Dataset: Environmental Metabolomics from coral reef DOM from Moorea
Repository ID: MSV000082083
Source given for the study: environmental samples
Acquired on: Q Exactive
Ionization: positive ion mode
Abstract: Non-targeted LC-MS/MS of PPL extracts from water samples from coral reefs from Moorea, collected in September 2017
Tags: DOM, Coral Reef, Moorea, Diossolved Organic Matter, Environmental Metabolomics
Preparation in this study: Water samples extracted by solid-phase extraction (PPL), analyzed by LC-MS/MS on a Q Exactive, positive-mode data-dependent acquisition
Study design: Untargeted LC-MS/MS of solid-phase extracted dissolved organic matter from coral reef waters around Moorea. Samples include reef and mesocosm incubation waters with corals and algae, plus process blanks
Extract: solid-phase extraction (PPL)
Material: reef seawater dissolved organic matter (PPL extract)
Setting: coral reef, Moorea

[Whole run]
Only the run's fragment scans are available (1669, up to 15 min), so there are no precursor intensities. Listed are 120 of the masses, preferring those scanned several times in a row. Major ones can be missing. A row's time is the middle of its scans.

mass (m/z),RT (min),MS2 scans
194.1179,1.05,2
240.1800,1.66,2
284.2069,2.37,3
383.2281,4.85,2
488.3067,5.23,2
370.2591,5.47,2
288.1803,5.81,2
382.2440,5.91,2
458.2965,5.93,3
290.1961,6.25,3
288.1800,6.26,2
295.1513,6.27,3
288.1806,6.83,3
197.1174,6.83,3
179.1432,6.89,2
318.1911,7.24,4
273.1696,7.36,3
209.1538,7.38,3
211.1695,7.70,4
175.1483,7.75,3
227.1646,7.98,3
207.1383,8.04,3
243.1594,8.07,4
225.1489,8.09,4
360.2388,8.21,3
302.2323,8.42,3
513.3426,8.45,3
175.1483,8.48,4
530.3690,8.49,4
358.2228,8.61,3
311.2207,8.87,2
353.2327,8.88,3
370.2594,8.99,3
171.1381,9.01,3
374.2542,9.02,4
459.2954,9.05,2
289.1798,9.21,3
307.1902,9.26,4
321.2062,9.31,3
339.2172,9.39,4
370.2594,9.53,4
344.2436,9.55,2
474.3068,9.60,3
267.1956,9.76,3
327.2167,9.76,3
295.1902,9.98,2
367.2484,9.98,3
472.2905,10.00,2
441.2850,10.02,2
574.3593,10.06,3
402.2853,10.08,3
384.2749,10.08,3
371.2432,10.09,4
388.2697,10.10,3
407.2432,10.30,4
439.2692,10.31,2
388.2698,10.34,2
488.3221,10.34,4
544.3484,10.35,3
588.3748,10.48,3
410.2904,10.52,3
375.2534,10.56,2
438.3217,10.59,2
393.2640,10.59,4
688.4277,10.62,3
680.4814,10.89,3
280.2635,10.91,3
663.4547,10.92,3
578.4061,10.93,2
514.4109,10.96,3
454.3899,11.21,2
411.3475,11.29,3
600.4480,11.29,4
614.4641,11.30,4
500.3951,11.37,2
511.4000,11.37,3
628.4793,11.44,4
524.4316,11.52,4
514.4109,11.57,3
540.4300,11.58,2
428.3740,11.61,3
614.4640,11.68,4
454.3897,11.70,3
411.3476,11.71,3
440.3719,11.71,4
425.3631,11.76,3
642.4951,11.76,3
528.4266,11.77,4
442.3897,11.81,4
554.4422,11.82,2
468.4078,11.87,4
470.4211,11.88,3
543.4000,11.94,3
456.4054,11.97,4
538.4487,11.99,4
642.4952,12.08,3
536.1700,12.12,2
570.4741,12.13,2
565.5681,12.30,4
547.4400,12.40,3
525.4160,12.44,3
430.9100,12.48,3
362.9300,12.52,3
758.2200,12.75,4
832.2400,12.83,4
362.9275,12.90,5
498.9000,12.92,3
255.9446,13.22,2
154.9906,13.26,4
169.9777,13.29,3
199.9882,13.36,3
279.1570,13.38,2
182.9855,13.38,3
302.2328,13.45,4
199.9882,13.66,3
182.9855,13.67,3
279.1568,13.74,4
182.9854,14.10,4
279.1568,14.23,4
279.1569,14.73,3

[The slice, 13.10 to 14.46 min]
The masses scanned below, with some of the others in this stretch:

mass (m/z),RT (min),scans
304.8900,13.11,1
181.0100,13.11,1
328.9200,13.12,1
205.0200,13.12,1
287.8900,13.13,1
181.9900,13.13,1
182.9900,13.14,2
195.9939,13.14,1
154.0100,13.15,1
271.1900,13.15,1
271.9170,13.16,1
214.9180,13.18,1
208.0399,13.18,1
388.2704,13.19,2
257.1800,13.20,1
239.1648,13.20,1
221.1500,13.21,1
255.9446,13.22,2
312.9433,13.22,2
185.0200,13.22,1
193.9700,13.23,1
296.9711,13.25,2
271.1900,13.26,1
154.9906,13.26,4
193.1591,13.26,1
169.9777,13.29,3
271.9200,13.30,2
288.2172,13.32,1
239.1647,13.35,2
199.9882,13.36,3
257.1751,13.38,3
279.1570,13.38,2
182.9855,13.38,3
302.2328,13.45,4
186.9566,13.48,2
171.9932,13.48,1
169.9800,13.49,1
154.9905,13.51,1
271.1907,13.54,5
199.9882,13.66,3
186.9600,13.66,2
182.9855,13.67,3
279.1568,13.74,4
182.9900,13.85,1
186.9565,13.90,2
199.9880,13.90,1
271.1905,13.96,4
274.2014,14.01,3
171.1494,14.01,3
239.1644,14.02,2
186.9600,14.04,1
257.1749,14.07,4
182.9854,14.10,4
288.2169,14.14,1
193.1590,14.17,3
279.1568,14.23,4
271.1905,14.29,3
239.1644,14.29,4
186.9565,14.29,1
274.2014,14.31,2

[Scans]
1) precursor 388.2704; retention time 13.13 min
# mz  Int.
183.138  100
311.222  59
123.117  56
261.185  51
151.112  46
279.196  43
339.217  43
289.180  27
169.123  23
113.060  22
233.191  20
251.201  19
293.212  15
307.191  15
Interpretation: Likely formula C20H34O6 ([M+NH4]+, ion C20H38NO6+).
Peaks: 113.060: C6H9O2+; 169.123: C10H17O2+; 183.138: C11H19O2+; 251.201: C16H27O2+; 261.185: C17H25O2+; 279.196: C17H27O3+; 289.180: C18H25O3+; 293.212: C18H29O3+; 307.191: C18H27O4+; 311.222: C18H31O4+ (C2H7NO2 lost); 339.217: C19H31O5+

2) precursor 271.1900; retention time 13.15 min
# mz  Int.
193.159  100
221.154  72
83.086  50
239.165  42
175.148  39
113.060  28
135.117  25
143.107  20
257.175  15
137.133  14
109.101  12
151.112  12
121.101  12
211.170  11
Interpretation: Ion formula C15H27O4+; adduct and structure open.
Peaks: 83.086: C6H11+; 109.101: C8H13+; 113.060: C6H9O2+; 137.133: C10H17+; 143.107: C8H15O2+; 175.148: C13H19+; 193.159: C13H21O+ (C2H6O3 lost); 211.170: C13H23O2+ (C2H4O2 lost); 221.154: C14H21O2+; 239.165: C14H23O3+ (CH4O lost); 257.175: C14H25O4+ (CH2 lost)

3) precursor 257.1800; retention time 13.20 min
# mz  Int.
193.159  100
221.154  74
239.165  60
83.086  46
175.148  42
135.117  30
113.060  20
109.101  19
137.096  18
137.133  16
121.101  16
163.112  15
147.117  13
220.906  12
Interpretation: Small ions: 137.133 C10H17+, 83.086 C6H11+.

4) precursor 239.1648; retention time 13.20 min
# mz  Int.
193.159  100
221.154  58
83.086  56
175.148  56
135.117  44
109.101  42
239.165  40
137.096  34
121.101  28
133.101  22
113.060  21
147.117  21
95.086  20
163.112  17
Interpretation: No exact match. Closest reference: 5-(6-Methyl-6-hydroxyheptyl)furan-2(5H)-one, CC(C)(O)CCCCCC1C=CC(=O)O1 ([M+H-H2O]+ 195.1380), shifted by +44.0262 (+C2H4O). Ion formula C14H23O3+. The formula is firmer than the structure.
Peaks: 83.086: C6H11+; 95.086: C7H11+; 109.101: C8H13+; 113.060: C6H9O2+; 133.101: C10H13+; 137.096: C9H13O+; 147.117: C11H15+ (C3H8O3 lost); 163.112: C11H15O+ (C3H8O2 lost); 193.159: C13H21O+ (CH2O2 lost); 221.154: C14H21O2+ (H2O lost); 239.165: C14H23O3+ precursor

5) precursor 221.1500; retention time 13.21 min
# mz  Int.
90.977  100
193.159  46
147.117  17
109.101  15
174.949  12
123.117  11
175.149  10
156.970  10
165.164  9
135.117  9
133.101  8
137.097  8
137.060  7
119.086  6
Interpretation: Small ions: 165.164 C12H21+, 109.101 C8H13+.

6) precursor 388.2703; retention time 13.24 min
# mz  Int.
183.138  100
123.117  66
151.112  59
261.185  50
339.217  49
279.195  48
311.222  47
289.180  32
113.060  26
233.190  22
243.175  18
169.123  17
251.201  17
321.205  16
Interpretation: Likely formula C20H34O6 ([M+NH4]+, ion C20H38NO6+).
Peaks: 113.060: C6H9O2+; 169.123: C10H17O2+; 183.138: C11H19O2+; 243.175: C17H23O+; 251.201: C16H27O2+; 261.185: C17H25O2+; 279.195: C17H27O3+; 289.180: C18H25O3+; 311.222: C18H31O4+ (C2H7NO2 lost); 321.205: C19H29O4+; 339.217: C19H31O5+

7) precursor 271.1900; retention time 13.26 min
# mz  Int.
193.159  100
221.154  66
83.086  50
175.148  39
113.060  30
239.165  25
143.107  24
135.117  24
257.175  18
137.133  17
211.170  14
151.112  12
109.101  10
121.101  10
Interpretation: Ion formula C15H27O4+; adduct and structure open.
Peaks: 83.086: C6H11+; 109.101: C8H13+; 113.060: C6H9O2+; 137.133: C10H17+; 143.107: C8H15O2+; 175.148: C13H19+; 193.159: C13H21O+ (C2H6O3 lost); 211.170: C13H23O2+ (C2H4O2 lost); 221.154: C14H21O2+; 239.165: C14H23O3+ (CH4O lost); 257.175: C14H25O4+ (CH2 lost)

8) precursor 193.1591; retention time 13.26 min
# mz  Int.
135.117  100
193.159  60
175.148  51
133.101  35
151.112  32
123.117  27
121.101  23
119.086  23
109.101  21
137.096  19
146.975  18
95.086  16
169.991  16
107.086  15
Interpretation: Ion formula C13H21O+; adduct and structure open.
Peaks: 95.086: C7H11+ (C6H10O lost); 107.086: C8H11+ (C5H10O lost); 109.101: C8H13+ (C5H8O lost); 119.086: C9H11+ (C4H10O lost); 133.101: C10H13+ (C3H8O lost); 137.096: C9H13O+ (C4H8 lost); 175.148: C13H19+ (H2O lost); 193.159: C13H21O+ precursor

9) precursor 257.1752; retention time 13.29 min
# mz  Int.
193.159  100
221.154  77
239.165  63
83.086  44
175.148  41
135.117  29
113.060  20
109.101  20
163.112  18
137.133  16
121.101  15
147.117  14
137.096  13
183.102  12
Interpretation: Ion formula C14H25O4+; adduct and structure open. Likely class: Fatty Acyls.
Peaks: 83.086: C6H11+; 109.101: C8H13+; 113.060: C6H9O2+; 137.096: C9H13O+; 137.133: C10H17+; 147.117: C11H15+; 163.112: C11H15O+; 175.148: C13H19+; 183.102: C10H15O3+ (C4H10O lost); 193.159: C13H21O+ (CH2O2 + H2O lost); 221.154: C14H21O2+ (2 H2O lost); 239.165: C14H23O3+ (H2O lost)

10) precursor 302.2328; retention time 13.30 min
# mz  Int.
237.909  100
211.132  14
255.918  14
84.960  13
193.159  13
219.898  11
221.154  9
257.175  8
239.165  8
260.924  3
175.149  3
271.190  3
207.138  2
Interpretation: Likely formula C16H28O4 ([M+NH4]+, ion C16H32NO4+). Much of the strong signal is not assigned to this ion.

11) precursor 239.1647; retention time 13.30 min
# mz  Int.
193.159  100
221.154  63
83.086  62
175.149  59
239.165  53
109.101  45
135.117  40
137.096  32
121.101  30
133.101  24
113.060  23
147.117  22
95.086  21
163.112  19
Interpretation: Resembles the [M+H-H2O]+ spectrum of 5-(6-Methyl-6-hydroxyheptyl)furan-2(5H)-one (CC(C)(O)CCCCCC1C=CC(=O)O1, m/z 195.1380); the precursor differs by +C2H4O. Ion formula C14H23O3+. The formula is firmer than the structure.
Peaks: 83.086: C6H11+; 95.086: C7H11+; 109.101: C8H13+; 113.060: C6H9O2+; 133.101: C10H13+; 137.096: C9H13O+; 147.117: C11H15+ (C3H8O3 lost); 163.112: C11H15O+ (C3H8O2 lost); 193.159: C13H21O+ (CH2O2 lost); 221.154: C14H21O2+ (H2O lost); 239.165: C14H23O3+ precursor

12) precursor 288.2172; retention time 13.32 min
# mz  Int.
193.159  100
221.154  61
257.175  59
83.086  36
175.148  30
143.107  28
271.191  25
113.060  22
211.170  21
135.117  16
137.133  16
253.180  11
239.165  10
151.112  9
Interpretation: Ion formula C15H30NO4+; adduct and structure open.
Peaks: 83.086: C6H11+; 113.060: C6H9O2+; 137.133: C10H17+; 143.107: C8H15O2+; 175.148: C13H19+; 193.159: C13H21O+; 211.170: C13H23O2+ (C2H7NO2 lost); 221.154: C14H21O2+; 239.165: C14H23O3+; 253.180: C15H25O3+ (H2O + NH3 lost); 257.175: C14H25O4+ (CH5N lost); 271.191: C15H27O4+ (NH3 lost)

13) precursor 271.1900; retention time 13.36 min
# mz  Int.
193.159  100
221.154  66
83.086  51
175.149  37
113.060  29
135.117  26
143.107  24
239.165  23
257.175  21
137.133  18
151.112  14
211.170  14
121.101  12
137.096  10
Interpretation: Ion formula C15H27O4+; adduct and structure open.
Peaks: 83.086: C6H11+; 113.060: C6H9O2+; 137.096: C9H13O+; 137.133: C10H17+; 143.107: C8H15O2+; 175.149: C13H19+; 193.159: C13H21O+ (C2H6O3 lost); 211.170: C13H23O2+ (C2H4O2 lost); 221.154: C14H21O2+; 239.165: C14H23O3+ (CH4O lost); 257.175: C14H25O4+ (CH2 lost)

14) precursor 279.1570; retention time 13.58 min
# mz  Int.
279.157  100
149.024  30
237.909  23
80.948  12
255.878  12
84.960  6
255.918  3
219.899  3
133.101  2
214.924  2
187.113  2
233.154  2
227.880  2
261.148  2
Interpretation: Ion formula C14H24NaO4+; adduct and structure open. This ion alone may not settle the call.

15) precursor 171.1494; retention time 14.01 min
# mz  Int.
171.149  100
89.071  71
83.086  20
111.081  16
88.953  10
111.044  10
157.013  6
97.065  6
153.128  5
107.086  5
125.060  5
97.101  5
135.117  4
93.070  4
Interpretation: Likely formula C9H18N2O ([M+H]+, ion C9H19N2O+).
Peaks: 83.086: C6H11+ (C3H8N2O lost); 89.071: C3H9N2O+ (C6H10 lost); 93.070: C7H9+; 97.065: C6H9O+ (C3H10N2 lost); 97.101: C7H13+ (C2H6N2O lost); 107.086: C8H11+; 111.081: C7H11O+ (C2H8N2 lost); 171.149: C9H19N2O+ precursor

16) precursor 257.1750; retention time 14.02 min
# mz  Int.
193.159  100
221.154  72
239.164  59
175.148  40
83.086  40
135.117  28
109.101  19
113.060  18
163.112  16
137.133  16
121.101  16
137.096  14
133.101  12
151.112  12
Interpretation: Ion formula C14H25O4+; adduct and structure open.
Peaks: 83.086: C6H11+; 109.101: C8H13+; 113.060: C6H9O2+; 133.101: C10H13+; 137.096: C9H13O+; 137.133: C10H17+; 163.112: C11H15O+; 175.148: C13H19+; 193.159: C13H21O+ (CH2O2 + H2O lost); 221.154: C14H21O2+ (2 H2O lost); 239.164: C14H23O3+ (H2O lost)

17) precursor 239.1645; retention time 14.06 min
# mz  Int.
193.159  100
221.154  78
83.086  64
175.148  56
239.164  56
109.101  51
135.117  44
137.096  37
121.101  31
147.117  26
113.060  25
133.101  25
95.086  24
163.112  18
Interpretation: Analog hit: 5-(6-Methyl-6-hydroxyheptyl)furan-2(5H)-one | CC(C)(O)CCCCCC1C=CC(=O)O1 | [M+H-H2O]+ | delta +44.0262 | +C2H4O. That gives C14H23O3+. Treat the relationship as a lead only.
Peaks: 83.086: C6H11+; 95.086: C7H11+; 109.101: C8H13+; 113.060: C6H9O2+; 133.101: C10H13+; 137.096: C9H13O+; 147.117: C11H15+ (C3H8O3 lost); 163.112: C11H15O+ (C3H8O2 lost); 193.159: C13H21O+ (CH2O2 lost); 221.154: C14H21O2+ (H2O lost); 239.164: C14H23O3+ precursor

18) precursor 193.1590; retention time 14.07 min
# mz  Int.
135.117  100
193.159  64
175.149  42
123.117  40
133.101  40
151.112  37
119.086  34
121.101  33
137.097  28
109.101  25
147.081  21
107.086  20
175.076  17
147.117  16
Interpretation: Ion formula C13H21O+; adduct and structure open.
Peaks: 107.086: C8H11+ (C5H10O lost); 109.101: C8H13+ (C5H8O lost); 119.086: C9H11+ (C4H10O lost); 133.101: C10H13+ (C3H8O lost); 137.097: C9H13O+ (C4H8 lost); 147.117: C11H15+ (C2H6O lost); 175.149: C13H19+ (H2O lost); 193.159: C13H21O+ precursor

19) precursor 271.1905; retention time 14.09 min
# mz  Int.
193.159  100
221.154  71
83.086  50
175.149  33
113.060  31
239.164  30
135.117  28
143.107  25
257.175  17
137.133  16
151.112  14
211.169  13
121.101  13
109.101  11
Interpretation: Ion formula C15H27O4+; adduct and structure open.
Peaks: 83.086: C6H11+; 109.101: C8H13+; 113.060: C6H9O2+; 137.133: C10H17+; 143.107: C8H15O2+; 175.149: C13H19+; 193.159: C13H21O+ (C2H6O3 lost); 211.169: C13H23O2+ (C2H4O2 lost); 221.154: C14H21O2+; 239.164: C14H23O3+ (CH4O lost); 257.175: C14H25O4+ (CH2 lost)

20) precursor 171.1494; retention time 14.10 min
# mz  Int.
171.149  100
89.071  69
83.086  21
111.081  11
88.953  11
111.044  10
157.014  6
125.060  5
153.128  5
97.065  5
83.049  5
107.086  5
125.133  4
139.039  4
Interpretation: Likely formula C9H18N2O ([M+H]+, ion C9H19N2O+).
Peaks: 83.049: C5H7O+ (C4H12N2 lost); 83.086: C6H11+ (C3H8N2O lost); 89.071: C3H9N2O+ (C6H10 lost); 97.065: C6H9O+ (C3H10N2 lost); 107.086: C8H11+; 111.081: C7H11O+ (C2H8N2 lost); 171.149: C9H19N2O+ precursor

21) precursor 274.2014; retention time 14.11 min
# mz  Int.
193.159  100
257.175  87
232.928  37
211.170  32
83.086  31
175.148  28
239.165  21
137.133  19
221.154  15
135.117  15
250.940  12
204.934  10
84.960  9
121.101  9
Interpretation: Likely formula C14H24O4 ([M+NH4]+, ion C14H28NO4+).
Peaks: 83.086: C6H11+; 137.133: C10H17+; 175.148: C13H19+; 193.159: C13H21O+; 211.170: C13H23O2+ (CH5NO2 lost); 221.154: C14H21O2+ (2 H2O + NH3 lost); 239.165: C14H23O3+ (H2O + NH3 lost); 257.175: C14H25O4+ (NH3 lost)

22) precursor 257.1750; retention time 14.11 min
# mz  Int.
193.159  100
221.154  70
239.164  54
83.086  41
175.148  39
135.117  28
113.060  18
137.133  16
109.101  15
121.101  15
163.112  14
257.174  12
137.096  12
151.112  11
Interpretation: Ion formula C14H25O4+; adduct and structure open.
Peaks: 83.086: C6H11+; 109.101: C8H13+; 113.060: C6H9O2+; 137.096: C9H13O+; 137.133: C10H17+; 163.112: C11H15O+; 175.148: C13H19+; 193.159: C13H21O+ (CH2O2 + H2O lost); 221.154: C14H21O2+ (2 H2O lost); 239.164: C14H23O3+ (H2O lost); 257.174: C14H25O4+ precursor

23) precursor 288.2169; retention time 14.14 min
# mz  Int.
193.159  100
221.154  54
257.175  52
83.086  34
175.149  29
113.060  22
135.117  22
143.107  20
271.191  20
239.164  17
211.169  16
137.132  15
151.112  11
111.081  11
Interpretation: Ion formula C15H30NO4+; adduct and structure open.
Peaks: 83.086: C6H11+; 111.081: C7H11O+; 113.060: C6H9O2+; 137.132: C10H17+; 143.107: C8H15O2+; 175.149: C13H19+; 193.159: C13H21O+; 211.169: C13H23O2+ (C2H7NO2 lost); 221.154: C14H21O2+; 239.164: C14H23O3+; 257.175: C14H25O4+ (CH5N lost); 271.191: C15H27O4+ (NH3 lost)

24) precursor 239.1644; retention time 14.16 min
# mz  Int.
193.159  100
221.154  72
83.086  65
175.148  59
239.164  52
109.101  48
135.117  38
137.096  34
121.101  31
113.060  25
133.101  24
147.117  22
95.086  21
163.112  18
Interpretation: Level 3: related to the [M+H-H2O]+ ion of 5-(6-Methyl-6-hydroxyheptyl)furan-2(5H)-one, CC(C)(O)CCCCCC1C=CC(=O)O1, with +C2H4O (+44.0262 Da). Ion formula C14H23O3+. Treat the relationship as a lead only.
Peaks: 83.086: C6H11+; 95.086: C7H11+; 109.101: C8H13+; 113.060: C6H9O2+; 133.101: C10H13+; 137.096: C9H13O+; 147.117: C11H15+ (C3H8O3 lost); 163.112: C11H15O+ (C3H8O2 lost); 193.159: C13H21O+ (CH2O2 lost); 221.154: C14H21O2+ (H2O lost); 239.164: C14H23O3+ precursor

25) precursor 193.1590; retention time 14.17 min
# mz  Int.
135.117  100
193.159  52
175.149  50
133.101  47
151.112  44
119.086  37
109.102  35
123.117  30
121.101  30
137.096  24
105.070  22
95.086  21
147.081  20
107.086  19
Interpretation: Ion formula C13H21O+; adduct and structure open.
Peaks: 95.086: C7H11+ (C6H10O lost); 105.070: C8H9+ (C5H12O lost); 107.086: C8H11+ (C5H10O lost); 109.102: C8H13+ (C5H8O lost); 119.086: C9H11+ (C4H10O lost); 133.101: C10H13+ (C3H8O lost); 137.096: C9H13O+ (C4H8 lost); 175.149: C13H19+ (H2O lost); 193.159: C13H21O+ precursor

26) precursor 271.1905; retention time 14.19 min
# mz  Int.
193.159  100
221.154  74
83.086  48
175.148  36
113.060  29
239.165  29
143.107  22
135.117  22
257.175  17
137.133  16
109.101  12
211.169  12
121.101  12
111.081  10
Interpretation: Ion formula C15H27O4+; adduct and structure open.
Peaks: 83.086: C6H11+; 109.101: C8H13+; 111.081: C7H11O+; 113.060: C6H9O2+; 137.133: C10H17+; 143.107: C8H15O2+; 175.148: C13H19+; 193.159: C13H21O+ (C2H6O3 lost); 211.169: C13H23O2+ (C2H4O2 lost); 221.154: C14H21O2+; 239.165: C14H23O3+ (CH4O lost); 257.175: C14H25O4+ (CH2 lost)

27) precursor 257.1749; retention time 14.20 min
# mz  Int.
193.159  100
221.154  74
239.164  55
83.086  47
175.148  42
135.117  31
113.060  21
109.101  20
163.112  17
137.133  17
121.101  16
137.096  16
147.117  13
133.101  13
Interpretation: Ion formula C14H25O4+; adduct and structure open.
Peaks: 83.086: C6H11+; 109.101: C8H13+; 113.060: C6H9O2+; 133.101: C10H13+; 137.096: C9H13O+; 137.133: C10H17+; 147.117: C11H15+; 163.112: C11H15O+; 175.148: C13H19+; 193.159: C13H21O+ (CH2O2 + H2O lost); 221.154: C14H21O2+ (2 H2O lost); 239.164: C14H23O3+ (H2O lost)

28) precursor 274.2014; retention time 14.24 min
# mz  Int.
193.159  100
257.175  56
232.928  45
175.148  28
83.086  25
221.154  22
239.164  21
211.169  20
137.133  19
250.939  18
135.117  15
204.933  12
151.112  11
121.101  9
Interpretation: Likely formula C14H24O4 ([M+NH4]+, ion C14H28NO4+).
Peaks: 83.086: C6H11+; 137.133: C10H17+; 175.148: C13H19+; 193.159: C13H21O+; 211.169: C13H23O2+ (CH5NO2 lost); 221.154: C14H21O2+ (2 H2O + NH3 lost); 239.164: C14H23O3+ (H2O + NH3 lost); 257.175: C14H25O4+ (NH3 lost)

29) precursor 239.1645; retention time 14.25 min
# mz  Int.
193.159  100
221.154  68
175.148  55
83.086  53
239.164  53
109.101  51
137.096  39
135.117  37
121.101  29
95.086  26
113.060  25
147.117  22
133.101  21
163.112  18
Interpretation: Ion formula C14H23O3+; adduct and structure open.
Peaks: 83.086: C6H11+; 95.086: C7H11+; 109.101: C8H13+; 113.060: C6H9O2+; 133.101: C10H13+; 137.096: C9H13O+; 147.117: C11H15+ (C3H8O3 lost); 163.112: C11H15O+ (C3H8O2 lost); 175.148: C13H19+ (CH2O2 + H2O lost); 193.159: C13H21O+ (CH2O2 lost); 221.154: C14H21O2+ (H2O lost); 239.164: C14H23O3+ precursor

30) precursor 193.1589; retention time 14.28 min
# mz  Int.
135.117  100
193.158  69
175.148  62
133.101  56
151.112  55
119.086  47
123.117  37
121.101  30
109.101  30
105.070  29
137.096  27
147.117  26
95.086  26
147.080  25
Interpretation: Ion formula C13H21O+; adduct and structure open.
Peaks: 95.086: C7H11+ (C6H10O lost); 105.070: C8H9+ (C5H12O lost); 109.101: C8H13+ (C5H8O lost); 119.086: C9H11+ (C4H10O lost); 133.101: C10H13+ (C3H8O lost); 137.096: C9H13O+ (C4H8 lost); 147.117: C11H15+ (C2H6O lost); 175.148: C13H19+ (H2O lost); 193.158: C13H21O+ precursor

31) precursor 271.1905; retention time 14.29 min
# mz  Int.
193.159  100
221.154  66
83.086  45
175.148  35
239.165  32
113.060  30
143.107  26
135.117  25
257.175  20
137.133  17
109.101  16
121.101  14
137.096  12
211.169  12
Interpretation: Likely formula C15H26O4 ([M+H]+, ion C15H27O4+).
Peaks: 83.086: C6H11+; 109.101: C8H13+; 113.060: C6H9O2+; 137.096: C9H13O+; 137.133: C10H17+; 143.107: C8H15O2+; 175.148: C13H19+; 193.159: C13H21O+ (C2H6O3 lost); 211.169: C13H23O2+ (C2H4O2 lost); 221.154: C14H21O2+; 239.165: C14H23O3+ (CH4O lost); 257.175: C14H25O4+ (CH2 lost)

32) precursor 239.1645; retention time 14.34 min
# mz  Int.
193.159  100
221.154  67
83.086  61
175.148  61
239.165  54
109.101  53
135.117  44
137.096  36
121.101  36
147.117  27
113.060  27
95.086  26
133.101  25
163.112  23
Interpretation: Ion formula C14H23O3+; adduct and structure open.
Peaks: 83.086: C6H11+; 95.086: C7H11+; 109.101: C8H13+; 113.060: C6H9O2+; 133.101: C10H13+; 137.096: C9H13O+; 147.117: C11H15+ (C3H8O3 lost); 163.112: C11H15O+ (C3H8O2 lost); 175.148: C13H19+ (CH2O2 + H2O lost); 193.159: C13H21O+ (CH2O2 lost); 221.154: C14H21O2+ (H2O lost); 239.165: C14H23O3+ precursor

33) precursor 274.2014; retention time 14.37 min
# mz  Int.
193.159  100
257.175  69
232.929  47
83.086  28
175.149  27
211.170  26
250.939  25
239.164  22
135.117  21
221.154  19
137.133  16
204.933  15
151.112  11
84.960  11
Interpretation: Likely formula C14H24O4 ([M+NH4]+, ion C14H28NO4+).
Peaks: 83.086: C6H11+; 137.133: C10H17+; 175.149: C13H19+; 193.159: C13H21O+; 211.170: C13H23O2+ (CH5NO2 lost); 221.154: C14H21O2+ (2 H2O + NH3 lost); 239.164: C14H23O3+ (H2O + NH3 lost); 257.175: C14H25O4+ (NH3 lost)

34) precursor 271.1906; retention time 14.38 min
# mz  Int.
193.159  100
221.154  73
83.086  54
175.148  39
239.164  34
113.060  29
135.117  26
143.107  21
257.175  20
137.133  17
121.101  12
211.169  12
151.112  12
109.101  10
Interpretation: Likely formula C15H26O4 ([M+H]+, ion C15H27O4+).
Peaks: 83.086: C6H11+; 109.101: C8H13+; 113.060: C6H9O2+; 137.133: C10H17+; 143.107: C8H15O2+; 175.148: C13H19+; 193.159: C13H21O+ (C2H6O3 lost); 211.169: C13H23O2+ (C2H4O2 lost); 221.154: C14H21O2+; 239.164: C14H23O3+ (CH4O lost); 257.175: C14H25O4+ (CH2 lost)

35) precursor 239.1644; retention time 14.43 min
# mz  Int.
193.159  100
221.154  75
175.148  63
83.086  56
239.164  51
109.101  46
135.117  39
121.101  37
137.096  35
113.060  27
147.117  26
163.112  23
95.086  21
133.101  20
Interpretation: Ion formula C14H23O3+; adduct and structure open.
Peaks: 83.086: C6H11+; 95.086: C7H11+; 109.101: C8H13+; 113.060: C6H9O2+; 133.101: C10H13+; 137.096: C9H13O+; 147.117: C11H15+ (C3H8O3 lost); 163.112: C11H15O+ (C3H8O2 lost); 175.148: C13H19+ (CH2O2 + H2O lost); 193.159: C13H21O+ (CH2O2 lost); 221.154: C14H21O2+ (H2O lost); 239.164: C14H23O3+ precursor

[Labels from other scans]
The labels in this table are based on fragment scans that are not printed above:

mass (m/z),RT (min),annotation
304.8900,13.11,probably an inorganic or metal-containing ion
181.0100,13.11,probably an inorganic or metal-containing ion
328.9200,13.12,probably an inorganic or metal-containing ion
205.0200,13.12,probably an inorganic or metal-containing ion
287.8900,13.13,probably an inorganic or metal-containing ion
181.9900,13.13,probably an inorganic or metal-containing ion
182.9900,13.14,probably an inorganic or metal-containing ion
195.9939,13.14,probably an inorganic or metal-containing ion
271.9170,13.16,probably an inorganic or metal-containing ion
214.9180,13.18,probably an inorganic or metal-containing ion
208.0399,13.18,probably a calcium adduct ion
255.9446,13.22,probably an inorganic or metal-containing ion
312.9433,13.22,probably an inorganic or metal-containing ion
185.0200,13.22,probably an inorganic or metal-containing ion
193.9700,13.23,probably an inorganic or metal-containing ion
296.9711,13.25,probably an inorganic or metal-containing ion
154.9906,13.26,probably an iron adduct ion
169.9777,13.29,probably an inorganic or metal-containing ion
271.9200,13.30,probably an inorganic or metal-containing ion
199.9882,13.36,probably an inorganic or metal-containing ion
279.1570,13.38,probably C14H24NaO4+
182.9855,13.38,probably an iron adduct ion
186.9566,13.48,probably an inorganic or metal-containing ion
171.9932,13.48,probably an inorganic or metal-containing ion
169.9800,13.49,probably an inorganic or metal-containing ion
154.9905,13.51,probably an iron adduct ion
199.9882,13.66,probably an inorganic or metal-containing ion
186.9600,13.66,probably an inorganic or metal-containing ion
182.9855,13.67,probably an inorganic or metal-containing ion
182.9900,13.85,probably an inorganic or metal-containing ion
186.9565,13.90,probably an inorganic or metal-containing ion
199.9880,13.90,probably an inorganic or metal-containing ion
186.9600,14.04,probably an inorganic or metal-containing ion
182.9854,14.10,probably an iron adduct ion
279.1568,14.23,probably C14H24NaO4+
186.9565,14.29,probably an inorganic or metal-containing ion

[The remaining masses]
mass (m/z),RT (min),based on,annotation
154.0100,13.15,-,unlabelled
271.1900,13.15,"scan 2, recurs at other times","C15H27O4+ (perhaps background, or a peak's tail)"
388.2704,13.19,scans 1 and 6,probably C20H34O6 [M+NH4]+
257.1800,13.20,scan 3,unlabelled
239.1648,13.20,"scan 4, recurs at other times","C14H23O3+ (perhaps background, or a peak's tail)"
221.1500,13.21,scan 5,unlabelled
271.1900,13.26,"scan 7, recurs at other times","C15H27O4+ (perhaps background, or a peak's tail)"
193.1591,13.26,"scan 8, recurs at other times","C13H21O+ (perhaps background, or a peak's tail)"
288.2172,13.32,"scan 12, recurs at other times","C15H30NO4+ (perhaps background, or a peak's tail)"
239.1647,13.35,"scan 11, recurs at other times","C14H23O3+ (perhaps background, or a peak's tail)"
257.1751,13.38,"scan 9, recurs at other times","C14H25O4+ (perhaps background, or a peak's tail)"
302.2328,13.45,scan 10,probably C16H28O4 [M+NH4]+ (the spectrum may be mixed)
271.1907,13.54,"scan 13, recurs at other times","C15H27O4+ (perhaps background, or a peak's tail)"
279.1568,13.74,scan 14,probably C14H24NaO4+
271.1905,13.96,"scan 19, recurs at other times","C15H27O4+ (perhaps background, or a peak's tail)"
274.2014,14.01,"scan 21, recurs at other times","probably C14H24O4 [M+NH4]+ (perhaps background, or a peak's tail)"
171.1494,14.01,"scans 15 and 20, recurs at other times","probably C9H18N2O [M+H]+ (perhaps background, or a peak's tail)"
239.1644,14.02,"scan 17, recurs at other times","C14H23O3+ (perhaps background, or a peak's tail)"
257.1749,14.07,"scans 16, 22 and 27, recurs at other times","C14H25O4+ (perhaps background, or a peak's tail)"
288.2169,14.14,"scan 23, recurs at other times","C15H30NO4+ (perhaps background, or a peak's tail)"
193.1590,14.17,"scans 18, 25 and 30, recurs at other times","C13H21O+ (perhaps background, or a peak's tail)"
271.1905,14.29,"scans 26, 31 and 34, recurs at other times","probably C15H26O4 [M+H]+ (perhaps background, or a peak's tail)"
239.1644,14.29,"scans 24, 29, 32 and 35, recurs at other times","C14H23O3+ (perhaps background, or a peak's tail)"
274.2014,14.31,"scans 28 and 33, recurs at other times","probably C14H24O4 [M+NH4]+ (perhaps background, or a peak's tail)"